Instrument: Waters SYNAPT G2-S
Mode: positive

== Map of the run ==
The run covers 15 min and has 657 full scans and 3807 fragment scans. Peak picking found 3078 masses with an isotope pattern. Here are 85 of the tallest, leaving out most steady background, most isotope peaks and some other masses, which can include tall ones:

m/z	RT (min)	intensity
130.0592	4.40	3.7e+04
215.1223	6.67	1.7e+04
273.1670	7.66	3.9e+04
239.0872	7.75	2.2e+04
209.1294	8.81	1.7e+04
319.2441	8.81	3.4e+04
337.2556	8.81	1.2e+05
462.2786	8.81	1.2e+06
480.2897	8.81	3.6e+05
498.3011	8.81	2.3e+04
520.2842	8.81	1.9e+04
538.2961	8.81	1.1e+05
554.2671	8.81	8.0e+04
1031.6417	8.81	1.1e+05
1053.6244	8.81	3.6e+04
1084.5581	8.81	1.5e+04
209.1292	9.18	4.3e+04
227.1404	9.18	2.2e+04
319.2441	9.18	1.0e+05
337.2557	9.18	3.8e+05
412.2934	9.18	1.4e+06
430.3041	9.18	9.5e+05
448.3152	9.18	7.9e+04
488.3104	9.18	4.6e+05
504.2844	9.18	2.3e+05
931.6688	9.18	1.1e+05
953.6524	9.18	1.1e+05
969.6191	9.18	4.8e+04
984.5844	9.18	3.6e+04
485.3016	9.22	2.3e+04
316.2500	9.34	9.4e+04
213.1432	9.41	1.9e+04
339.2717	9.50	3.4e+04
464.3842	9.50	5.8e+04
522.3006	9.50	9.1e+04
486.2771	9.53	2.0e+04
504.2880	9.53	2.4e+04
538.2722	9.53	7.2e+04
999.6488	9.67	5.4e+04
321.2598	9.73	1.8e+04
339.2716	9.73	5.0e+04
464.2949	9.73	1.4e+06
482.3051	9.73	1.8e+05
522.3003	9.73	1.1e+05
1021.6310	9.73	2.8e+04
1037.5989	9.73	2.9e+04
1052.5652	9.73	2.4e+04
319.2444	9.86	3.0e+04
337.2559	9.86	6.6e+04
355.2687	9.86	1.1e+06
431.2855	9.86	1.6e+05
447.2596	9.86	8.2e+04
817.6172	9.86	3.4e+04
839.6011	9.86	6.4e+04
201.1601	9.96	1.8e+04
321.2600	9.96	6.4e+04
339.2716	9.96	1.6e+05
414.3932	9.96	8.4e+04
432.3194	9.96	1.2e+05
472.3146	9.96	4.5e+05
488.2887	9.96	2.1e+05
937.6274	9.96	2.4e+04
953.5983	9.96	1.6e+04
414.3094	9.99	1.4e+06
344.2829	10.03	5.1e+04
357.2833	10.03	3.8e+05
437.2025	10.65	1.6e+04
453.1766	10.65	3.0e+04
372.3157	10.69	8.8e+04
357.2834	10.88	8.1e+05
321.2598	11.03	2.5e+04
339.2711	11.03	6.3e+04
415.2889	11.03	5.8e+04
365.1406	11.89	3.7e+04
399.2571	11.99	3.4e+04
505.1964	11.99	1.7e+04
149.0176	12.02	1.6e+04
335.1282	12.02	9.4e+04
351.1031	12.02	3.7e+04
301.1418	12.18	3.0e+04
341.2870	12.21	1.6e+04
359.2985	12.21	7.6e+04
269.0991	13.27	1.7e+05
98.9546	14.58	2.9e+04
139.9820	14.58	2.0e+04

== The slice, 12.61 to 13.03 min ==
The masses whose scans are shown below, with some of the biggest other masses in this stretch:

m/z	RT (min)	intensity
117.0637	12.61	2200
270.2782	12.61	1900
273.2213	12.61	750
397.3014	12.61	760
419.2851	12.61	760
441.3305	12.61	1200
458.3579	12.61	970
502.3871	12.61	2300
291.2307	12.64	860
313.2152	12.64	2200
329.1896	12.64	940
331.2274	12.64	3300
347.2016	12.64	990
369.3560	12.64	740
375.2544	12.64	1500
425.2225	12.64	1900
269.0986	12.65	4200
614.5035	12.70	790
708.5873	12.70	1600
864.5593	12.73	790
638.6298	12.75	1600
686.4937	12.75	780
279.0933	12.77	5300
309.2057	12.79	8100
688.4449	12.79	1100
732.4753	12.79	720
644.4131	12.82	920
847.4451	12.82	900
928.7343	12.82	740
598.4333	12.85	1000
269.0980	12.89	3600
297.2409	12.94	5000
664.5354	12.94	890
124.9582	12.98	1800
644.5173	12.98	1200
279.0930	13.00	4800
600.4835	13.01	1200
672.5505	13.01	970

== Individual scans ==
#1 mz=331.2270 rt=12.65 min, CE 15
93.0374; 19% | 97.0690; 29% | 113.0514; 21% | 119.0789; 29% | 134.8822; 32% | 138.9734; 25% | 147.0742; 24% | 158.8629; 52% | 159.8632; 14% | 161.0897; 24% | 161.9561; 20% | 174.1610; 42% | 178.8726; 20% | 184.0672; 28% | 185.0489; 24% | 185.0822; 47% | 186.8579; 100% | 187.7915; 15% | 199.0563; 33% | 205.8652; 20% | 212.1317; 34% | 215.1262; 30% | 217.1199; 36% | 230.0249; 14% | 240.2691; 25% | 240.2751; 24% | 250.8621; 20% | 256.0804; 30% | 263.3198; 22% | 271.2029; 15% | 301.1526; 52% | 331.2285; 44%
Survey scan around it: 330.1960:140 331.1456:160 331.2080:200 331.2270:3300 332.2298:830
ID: Neutral losses: C2H4O2 to 271.2029. No formula scored well. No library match.

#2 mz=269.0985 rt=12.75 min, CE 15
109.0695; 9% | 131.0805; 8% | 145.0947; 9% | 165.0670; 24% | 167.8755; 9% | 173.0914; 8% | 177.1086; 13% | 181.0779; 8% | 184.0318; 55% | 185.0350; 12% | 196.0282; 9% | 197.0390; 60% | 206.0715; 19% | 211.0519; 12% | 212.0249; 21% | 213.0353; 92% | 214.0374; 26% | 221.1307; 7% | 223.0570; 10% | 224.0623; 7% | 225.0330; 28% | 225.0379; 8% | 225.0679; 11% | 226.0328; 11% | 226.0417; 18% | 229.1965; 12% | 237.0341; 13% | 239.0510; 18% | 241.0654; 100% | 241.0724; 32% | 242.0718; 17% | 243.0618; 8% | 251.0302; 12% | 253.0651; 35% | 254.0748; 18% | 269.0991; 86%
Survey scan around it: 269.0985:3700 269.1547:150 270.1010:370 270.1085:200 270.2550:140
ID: [M+H]+ of C17H16OS; best candidate, uncertain: 2,4-Diethyl-thioxanthen-9-one, CCc1cc(CC)c2sc3ccccc3c(=O)c2c1. Estimated probability 0.50. Likely class: Benzothiophenes. This scan alone may not settle the call.
Ranked candidates for C17H16OS [M+H]+:
2,4-Diethyl-thioxanthen-9-one, CCc1cc(CC)c2sc3ccccc3c(=O)c2c1, p=0.50
1,2-diethylthioxanthen-9-one, CCc1ccc2sc3ccccc3c(=O)c2c1CC, p=0.04
not listed, p=0.46
Peak formulas, by exact mass:
m/z 269.0991 C17H17OS+ precursor
m/z 253.0651 C16H13OS+ (loss of CH4)
m/z 241.0654 C15H13OS+ (loss of C2H4)
m/z 239.0510 C15H11OS+ (loss of C2H6)
m/z 225.0379 C14H9OS+ (loss of C3H8)
m/z 223.0570 C15H11S+ (loss of C2H6O)
m/z 221.1307 C17H17+ (loss of OS)
m/z 213.0353 C13H9OS+ (loss of C4H8)
m/z 197.0390 C13H9S+ (loss of C4H8O)

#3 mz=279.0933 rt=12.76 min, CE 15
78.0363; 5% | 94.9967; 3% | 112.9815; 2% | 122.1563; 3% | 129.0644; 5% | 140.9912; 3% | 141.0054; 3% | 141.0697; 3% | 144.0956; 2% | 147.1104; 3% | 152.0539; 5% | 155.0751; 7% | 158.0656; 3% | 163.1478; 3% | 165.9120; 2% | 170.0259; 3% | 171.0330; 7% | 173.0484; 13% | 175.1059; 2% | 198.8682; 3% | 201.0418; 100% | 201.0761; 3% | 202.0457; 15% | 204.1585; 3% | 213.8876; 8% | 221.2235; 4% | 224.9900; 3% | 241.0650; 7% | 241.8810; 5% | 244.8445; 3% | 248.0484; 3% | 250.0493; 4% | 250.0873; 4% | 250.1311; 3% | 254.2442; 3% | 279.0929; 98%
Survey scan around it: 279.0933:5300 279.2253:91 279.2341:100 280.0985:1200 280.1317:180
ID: Composition C18H16OP+; not identified further. Some main peaks are unassigned, so the spectrum may be mixed.

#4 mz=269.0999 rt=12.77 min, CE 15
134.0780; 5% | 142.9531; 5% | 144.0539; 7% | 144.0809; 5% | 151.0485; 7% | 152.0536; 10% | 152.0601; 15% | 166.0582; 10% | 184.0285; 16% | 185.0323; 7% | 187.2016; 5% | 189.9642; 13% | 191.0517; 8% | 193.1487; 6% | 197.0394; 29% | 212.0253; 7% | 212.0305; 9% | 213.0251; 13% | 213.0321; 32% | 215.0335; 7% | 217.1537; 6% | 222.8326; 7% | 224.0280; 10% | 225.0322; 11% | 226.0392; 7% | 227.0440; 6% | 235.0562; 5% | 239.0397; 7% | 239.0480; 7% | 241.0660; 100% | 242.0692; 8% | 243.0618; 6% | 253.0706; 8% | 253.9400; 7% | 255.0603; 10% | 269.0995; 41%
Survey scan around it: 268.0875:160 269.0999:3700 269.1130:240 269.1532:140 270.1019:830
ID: [M+H]+ of C17H16OS; best candidate, uncertain: 2,4-Diethyl-thioxanthen-9-one, CCc1cc(CC)c2sc3ccccc3c(=O)c2c1. Estimated probability 0.54. Likely class: Benzothiophenes.
Ranked candidates for C17H16OS [M+H]+:
2,4-Diethyl-thioxanthen-9-one, CCc1cc(CC)c2sc3ccccc3c(=O)c2c1, p=0.54
1,2-diethylthioxanthen-9-one, CCc1ccc2sc3ccccc3c(=O)c2c1CC, p=0.05
not listed, p=0.41
Peak formulas, by exact mass:
m/z 269.0995 C17H17OS+ precursor
m/z 241.0660 C15H13OS+ (loss of C2H4)
m/z 235.0562 C16H11S+
m/z 197.0394 C13H9S+ (loss of C4H8O)
m/z 191.0517 C11H11OS+ (loss of C6H6)

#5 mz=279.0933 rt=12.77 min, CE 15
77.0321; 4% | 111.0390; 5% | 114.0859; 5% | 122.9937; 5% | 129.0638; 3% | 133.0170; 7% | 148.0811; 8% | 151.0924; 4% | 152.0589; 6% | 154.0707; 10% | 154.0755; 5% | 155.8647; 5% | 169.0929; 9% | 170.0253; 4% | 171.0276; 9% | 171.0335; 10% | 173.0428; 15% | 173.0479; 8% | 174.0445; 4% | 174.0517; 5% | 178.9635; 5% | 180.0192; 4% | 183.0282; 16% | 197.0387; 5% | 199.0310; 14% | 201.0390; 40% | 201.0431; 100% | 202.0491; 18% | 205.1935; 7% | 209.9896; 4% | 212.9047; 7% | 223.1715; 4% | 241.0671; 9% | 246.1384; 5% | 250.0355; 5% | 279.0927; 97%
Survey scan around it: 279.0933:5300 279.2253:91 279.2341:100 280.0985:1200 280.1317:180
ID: Composition C18H16OP+; not identified further. Some main peaks are unassigned, so the spectrum may be mixed.

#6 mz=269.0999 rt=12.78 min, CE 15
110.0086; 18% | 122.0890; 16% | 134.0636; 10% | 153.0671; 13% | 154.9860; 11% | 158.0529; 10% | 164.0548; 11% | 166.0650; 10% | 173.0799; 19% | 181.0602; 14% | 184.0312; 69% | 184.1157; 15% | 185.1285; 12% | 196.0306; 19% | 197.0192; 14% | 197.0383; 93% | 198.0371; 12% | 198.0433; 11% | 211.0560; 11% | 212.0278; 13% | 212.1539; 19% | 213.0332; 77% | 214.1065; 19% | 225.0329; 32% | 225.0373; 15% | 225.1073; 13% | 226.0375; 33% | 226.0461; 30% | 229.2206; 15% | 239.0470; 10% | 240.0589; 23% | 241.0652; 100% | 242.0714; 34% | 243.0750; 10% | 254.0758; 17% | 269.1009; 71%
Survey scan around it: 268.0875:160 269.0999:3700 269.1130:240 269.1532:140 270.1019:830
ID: [M+H]+ of C17H16OS; best candidate, uncertain: 2,4-Diethyl-thioxanthen-9-one, CCc1cc(CC)c2sc3ccccc3c(=O)c2c1. Some main peaks are unassigned, so the spectrum may be mixed.

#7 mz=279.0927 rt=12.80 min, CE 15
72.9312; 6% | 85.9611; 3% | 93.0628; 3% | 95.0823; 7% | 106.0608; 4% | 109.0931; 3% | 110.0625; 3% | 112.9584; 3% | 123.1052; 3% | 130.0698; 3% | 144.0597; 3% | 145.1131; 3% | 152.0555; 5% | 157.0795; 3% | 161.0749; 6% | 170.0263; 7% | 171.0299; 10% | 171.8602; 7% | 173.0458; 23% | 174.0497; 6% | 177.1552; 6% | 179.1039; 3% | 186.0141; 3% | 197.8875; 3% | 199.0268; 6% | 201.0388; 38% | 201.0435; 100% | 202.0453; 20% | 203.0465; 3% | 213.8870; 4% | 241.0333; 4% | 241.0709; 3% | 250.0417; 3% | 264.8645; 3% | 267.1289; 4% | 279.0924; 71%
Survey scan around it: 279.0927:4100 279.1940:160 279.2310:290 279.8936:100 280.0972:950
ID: [M+H]+ of C18H15OP; best candidate, uncertain: Triphenylphosphine oxide, O=P(c1ccccc1)(c1ccccc1)c1ccccc1. Estimated probability 0.62. Likely class: Benzene and substituted derivatives.
Ranked candidates for C18H15OP [M+H]+:
Triphenylphosphine oxide, O=P(c1ccccc1)(c1ccccc1)c1ccccc1, p=0.62
not listed, p=0.38
Peak formulas, by exact mass:
m/z 279.0924 C18H16OP+ precursor
m/z 201.0435 C12H10OP+ (loss of C6H6)

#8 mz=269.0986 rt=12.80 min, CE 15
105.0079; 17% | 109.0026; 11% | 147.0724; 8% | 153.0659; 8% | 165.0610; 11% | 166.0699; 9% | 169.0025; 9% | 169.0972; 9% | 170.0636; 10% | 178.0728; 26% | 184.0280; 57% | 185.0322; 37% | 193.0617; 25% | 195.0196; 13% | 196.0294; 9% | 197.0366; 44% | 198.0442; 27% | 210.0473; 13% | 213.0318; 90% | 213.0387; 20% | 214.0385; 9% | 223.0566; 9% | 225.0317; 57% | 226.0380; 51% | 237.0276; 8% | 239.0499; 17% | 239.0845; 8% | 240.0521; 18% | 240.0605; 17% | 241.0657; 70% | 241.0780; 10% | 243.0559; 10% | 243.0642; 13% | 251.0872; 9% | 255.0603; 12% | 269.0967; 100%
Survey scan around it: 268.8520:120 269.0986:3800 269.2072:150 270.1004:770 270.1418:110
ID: Ion formula probably C17H17OS+. Some main peaks are unassigned, so the spectrum may be mixed.

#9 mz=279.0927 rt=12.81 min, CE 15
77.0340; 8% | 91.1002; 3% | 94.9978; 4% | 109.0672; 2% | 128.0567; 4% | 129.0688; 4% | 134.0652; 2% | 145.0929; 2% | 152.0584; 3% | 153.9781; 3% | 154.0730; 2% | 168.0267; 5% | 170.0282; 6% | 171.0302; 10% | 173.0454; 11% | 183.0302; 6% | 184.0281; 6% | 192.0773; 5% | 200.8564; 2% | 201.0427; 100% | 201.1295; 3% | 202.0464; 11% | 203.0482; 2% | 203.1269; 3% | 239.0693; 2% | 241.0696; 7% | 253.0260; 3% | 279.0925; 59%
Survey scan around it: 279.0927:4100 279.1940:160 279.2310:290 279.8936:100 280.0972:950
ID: Composition C18H16OP+; not identified further. This scan alone may not settle the call. Some main peaks are unassigned, so the spectrum may be mixed.

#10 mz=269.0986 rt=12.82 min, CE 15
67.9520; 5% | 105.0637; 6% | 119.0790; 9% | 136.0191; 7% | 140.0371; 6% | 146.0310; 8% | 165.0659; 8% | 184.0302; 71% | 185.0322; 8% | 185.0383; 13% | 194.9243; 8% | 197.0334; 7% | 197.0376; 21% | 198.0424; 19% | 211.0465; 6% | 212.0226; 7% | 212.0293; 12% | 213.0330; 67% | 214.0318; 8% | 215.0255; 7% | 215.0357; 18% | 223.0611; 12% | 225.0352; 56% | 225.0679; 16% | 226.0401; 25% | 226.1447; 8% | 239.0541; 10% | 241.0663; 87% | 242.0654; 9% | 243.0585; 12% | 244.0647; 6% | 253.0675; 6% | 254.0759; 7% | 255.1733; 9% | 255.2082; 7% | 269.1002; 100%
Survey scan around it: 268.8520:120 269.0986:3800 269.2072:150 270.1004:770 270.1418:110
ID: Ion formula probably C17H17OS+. This scan alone may not settle the call. Some main peaks are unassigned, so the spectrum may be mixed.

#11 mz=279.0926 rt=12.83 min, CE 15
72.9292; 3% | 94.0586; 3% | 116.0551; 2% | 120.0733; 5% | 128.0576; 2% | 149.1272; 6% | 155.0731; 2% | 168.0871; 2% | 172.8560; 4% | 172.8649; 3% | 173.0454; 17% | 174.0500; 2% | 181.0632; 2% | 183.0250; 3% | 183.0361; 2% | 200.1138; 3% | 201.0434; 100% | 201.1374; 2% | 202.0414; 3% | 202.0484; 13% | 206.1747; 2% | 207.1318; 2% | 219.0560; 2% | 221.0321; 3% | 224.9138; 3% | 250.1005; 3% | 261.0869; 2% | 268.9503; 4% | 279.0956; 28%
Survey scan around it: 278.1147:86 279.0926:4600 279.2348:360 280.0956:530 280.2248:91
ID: [M+H]+ of C18H15OP; best candidate, uncertain: Triphenylphosphine oxide, O=P(c1ccccc1)(c1ccccc1)c1ccccc1. Estimated probability 0.58. Likely class: Benzene and substituted derivatives. This scan alone may not settle the call.
Ranked candidates for C18H15OP [M+H]+:
Triphenylphosphine oxide, O=P(c1ccccc1)(c1ccccc1)c1ccccc1, p=0.58
not listed, p=0.42
Peak formulas, by exact mass:
m/z 201.0434 C12H10OP+ (loss of C6H6)

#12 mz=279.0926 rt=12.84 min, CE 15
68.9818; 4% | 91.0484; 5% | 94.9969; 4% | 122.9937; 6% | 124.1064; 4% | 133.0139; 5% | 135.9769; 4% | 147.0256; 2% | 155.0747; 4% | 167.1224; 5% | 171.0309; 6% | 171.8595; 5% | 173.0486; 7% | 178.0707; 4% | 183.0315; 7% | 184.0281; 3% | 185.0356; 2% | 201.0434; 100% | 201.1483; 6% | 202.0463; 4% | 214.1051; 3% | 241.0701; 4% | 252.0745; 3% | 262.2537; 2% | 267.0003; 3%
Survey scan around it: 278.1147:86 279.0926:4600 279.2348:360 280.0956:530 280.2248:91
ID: Likely Triphenylphosphine oxide, O=P(c1ccccc1)(c1ccccc1)c1ccccc1 (C18H15OP, [M+H]+). Estimated probability 0.85. Likely class: Benzene and substituted derivatives.
Ranked candidates for C18H15OP [M+H]+:
Triphenylphosphine oxide, O=P(c1ccccc1)(c1ccccc1)c1ccccc1, p=0.85
not listed, p=0.15
Peak formulas, by exact mass:
m/z 201.0434 C12H10OP+ from *P(=O)(c1ccccc1)c1ccccc1

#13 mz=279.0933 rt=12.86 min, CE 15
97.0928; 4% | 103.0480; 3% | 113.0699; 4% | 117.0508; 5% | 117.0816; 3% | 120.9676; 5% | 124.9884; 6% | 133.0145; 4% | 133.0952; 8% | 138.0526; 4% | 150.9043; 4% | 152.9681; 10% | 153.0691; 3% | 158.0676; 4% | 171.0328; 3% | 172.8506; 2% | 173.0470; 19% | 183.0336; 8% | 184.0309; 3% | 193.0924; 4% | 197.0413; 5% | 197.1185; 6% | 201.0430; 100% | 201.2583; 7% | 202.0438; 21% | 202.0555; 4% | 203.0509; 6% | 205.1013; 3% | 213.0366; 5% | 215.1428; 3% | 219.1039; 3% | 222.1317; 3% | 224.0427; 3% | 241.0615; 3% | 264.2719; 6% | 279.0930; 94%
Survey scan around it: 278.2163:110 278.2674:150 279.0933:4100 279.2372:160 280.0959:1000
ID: Composition C18H16OP+; not identified further. Some main peaks are unassigned, so the spectrum may be mixed.

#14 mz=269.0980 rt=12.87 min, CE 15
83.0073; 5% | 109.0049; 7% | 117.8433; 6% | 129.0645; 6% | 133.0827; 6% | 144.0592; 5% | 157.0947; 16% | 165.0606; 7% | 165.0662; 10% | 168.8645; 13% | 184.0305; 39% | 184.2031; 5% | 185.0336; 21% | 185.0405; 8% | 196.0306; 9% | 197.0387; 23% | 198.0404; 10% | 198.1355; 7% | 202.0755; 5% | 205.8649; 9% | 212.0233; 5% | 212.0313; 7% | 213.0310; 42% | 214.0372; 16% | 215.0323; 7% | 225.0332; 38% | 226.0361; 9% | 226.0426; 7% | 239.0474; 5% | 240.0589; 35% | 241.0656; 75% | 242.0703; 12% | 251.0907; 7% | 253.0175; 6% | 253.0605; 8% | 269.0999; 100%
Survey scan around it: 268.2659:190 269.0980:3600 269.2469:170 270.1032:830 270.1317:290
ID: Ion formula probably C17H17OS+. This scan alone may not settle the call.

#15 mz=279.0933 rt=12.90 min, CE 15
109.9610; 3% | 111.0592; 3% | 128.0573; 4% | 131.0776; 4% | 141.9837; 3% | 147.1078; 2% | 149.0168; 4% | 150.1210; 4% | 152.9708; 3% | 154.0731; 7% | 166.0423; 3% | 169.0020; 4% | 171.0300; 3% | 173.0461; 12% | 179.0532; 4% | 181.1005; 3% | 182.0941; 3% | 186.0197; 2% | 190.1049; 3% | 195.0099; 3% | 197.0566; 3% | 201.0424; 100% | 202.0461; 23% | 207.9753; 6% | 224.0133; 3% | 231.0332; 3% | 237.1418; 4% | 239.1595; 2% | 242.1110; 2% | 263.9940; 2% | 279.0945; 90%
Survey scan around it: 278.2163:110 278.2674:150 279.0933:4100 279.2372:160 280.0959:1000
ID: Composition C18H16OP+; not identified further. This scan alone may not settle the call. Some main peaks are unassigned, so the spectrum may be mixed.

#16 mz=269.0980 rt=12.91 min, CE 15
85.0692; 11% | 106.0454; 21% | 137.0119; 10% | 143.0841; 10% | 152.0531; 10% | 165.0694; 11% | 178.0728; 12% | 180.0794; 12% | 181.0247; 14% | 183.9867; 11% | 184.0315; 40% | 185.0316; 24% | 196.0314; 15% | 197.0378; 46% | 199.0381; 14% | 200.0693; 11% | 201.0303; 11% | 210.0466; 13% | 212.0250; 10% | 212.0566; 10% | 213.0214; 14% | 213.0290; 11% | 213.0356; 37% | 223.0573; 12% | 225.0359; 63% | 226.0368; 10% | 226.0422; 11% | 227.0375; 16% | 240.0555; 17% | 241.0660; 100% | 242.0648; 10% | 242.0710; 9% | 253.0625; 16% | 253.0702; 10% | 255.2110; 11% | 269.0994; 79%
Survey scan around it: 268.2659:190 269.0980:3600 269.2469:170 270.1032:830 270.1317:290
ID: [M+H]+ of C17H16OS; best candidate, uncertain: 2,4-Diethyl-thioxanthen-9-one, CCc1cc(CC)c2sc3ccccc3c(=O)c2c1. Estimated probability 0.54. Likely class: Benzothiophenes.
Ranked candidates for C17H16OS [M+H]+:
2,4-Diethyl-thioxanthen-9-one, CCc1cc(CC)c2sc3ccccc3c(=O)c2c1, p=0.54
1,2-diethylthioxanthen-9-one, CCc1ccc2sc3ccccc3c(=O)c2c1CC, p=0.06
not listed, p=0.40
Peak formulas, by exact mass:
m/z 269.0994 C17H17OS+ precursor
m/z 241.0660 C15H13OS+ (loss of C2H4)
m/z 225.0359 C14H9OS+ (loss of C3H8)
m/z 223.0573 C15H11S+ (loss of C2H6O)
m/z 213.0356 C13H9OS+ (loss of C4H8)
m/z 165.0694 C13H9+ (loss of C4H8OS)
m/z 143.0841 C11H11+ (loss of C6H6OS)

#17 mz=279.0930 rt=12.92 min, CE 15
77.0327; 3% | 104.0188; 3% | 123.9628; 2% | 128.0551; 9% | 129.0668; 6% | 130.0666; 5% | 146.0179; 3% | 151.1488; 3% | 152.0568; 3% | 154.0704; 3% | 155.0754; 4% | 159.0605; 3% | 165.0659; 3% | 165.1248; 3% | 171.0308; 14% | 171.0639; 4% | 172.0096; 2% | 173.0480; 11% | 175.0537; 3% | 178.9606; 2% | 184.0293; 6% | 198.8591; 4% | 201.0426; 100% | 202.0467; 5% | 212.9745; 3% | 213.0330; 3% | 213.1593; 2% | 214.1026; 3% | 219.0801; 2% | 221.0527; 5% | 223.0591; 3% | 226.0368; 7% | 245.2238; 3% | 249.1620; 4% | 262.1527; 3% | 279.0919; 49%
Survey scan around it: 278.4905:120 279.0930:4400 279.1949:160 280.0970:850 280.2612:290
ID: Composition C18H16OP+; not identified further. Some main peaks are unassigned, so the spectrum may be mixed.

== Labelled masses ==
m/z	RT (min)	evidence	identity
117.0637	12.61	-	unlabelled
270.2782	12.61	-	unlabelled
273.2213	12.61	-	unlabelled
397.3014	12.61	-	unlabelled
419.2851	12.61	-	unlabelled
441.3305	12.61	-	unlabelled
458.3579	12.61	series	likely a PEG-type polymer or detergent, in a series with steps of C2H4O
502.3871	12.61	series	likely a PEG-type polymer or detergent, in a series with steps of C2H4O
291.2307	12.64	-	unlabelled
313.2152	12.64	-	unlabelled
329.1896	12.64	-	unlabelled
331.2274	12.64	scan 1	unlabelled
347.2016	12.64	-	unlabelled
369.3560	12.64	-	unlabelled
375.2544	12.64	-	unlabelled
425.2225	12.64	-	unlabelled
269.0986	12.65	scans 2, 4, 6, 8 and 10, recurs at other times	tentatively 2,4-Diethyl-thioxanthen-9-one, C17H16OS [M+H]+, usually a lab contaminant (perhaps background, or a peak's tail)
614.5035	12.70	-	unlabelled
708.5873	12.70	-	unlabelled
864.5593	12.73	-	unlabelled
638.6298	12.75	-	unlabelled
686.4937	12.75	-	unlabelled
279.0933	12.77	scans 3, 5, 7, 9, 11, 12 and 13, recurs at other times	likely Triphenylphosphine oxide, C18H15OP [M+H]+, usually a lab contaminant (perhaps background, or a peak's tail)
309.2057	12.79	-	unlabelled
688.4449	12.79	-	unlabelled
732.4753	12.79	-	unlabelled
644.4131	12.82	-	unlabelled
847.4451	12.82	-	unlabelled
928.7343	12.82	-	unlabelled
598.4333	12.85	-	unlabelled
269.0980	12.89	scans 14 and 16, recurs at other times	tentatively 2,4-Diethyl-thioxanthen-9-one, C17H16OS [M+H]+, usually a lab contaminant (perhaps background, or a peak's tail)
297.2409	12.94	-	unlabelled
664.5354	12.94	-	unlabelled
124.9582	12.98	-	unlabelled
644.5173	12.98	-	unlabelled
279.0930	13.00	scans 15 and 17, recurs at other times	probably C18H16OP+ (the spectrum may be mixed) (perhaps background, or a peak's tail)
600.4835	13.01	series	likely a PEG-type polymer or detergent, in a series with steps of C2H4O
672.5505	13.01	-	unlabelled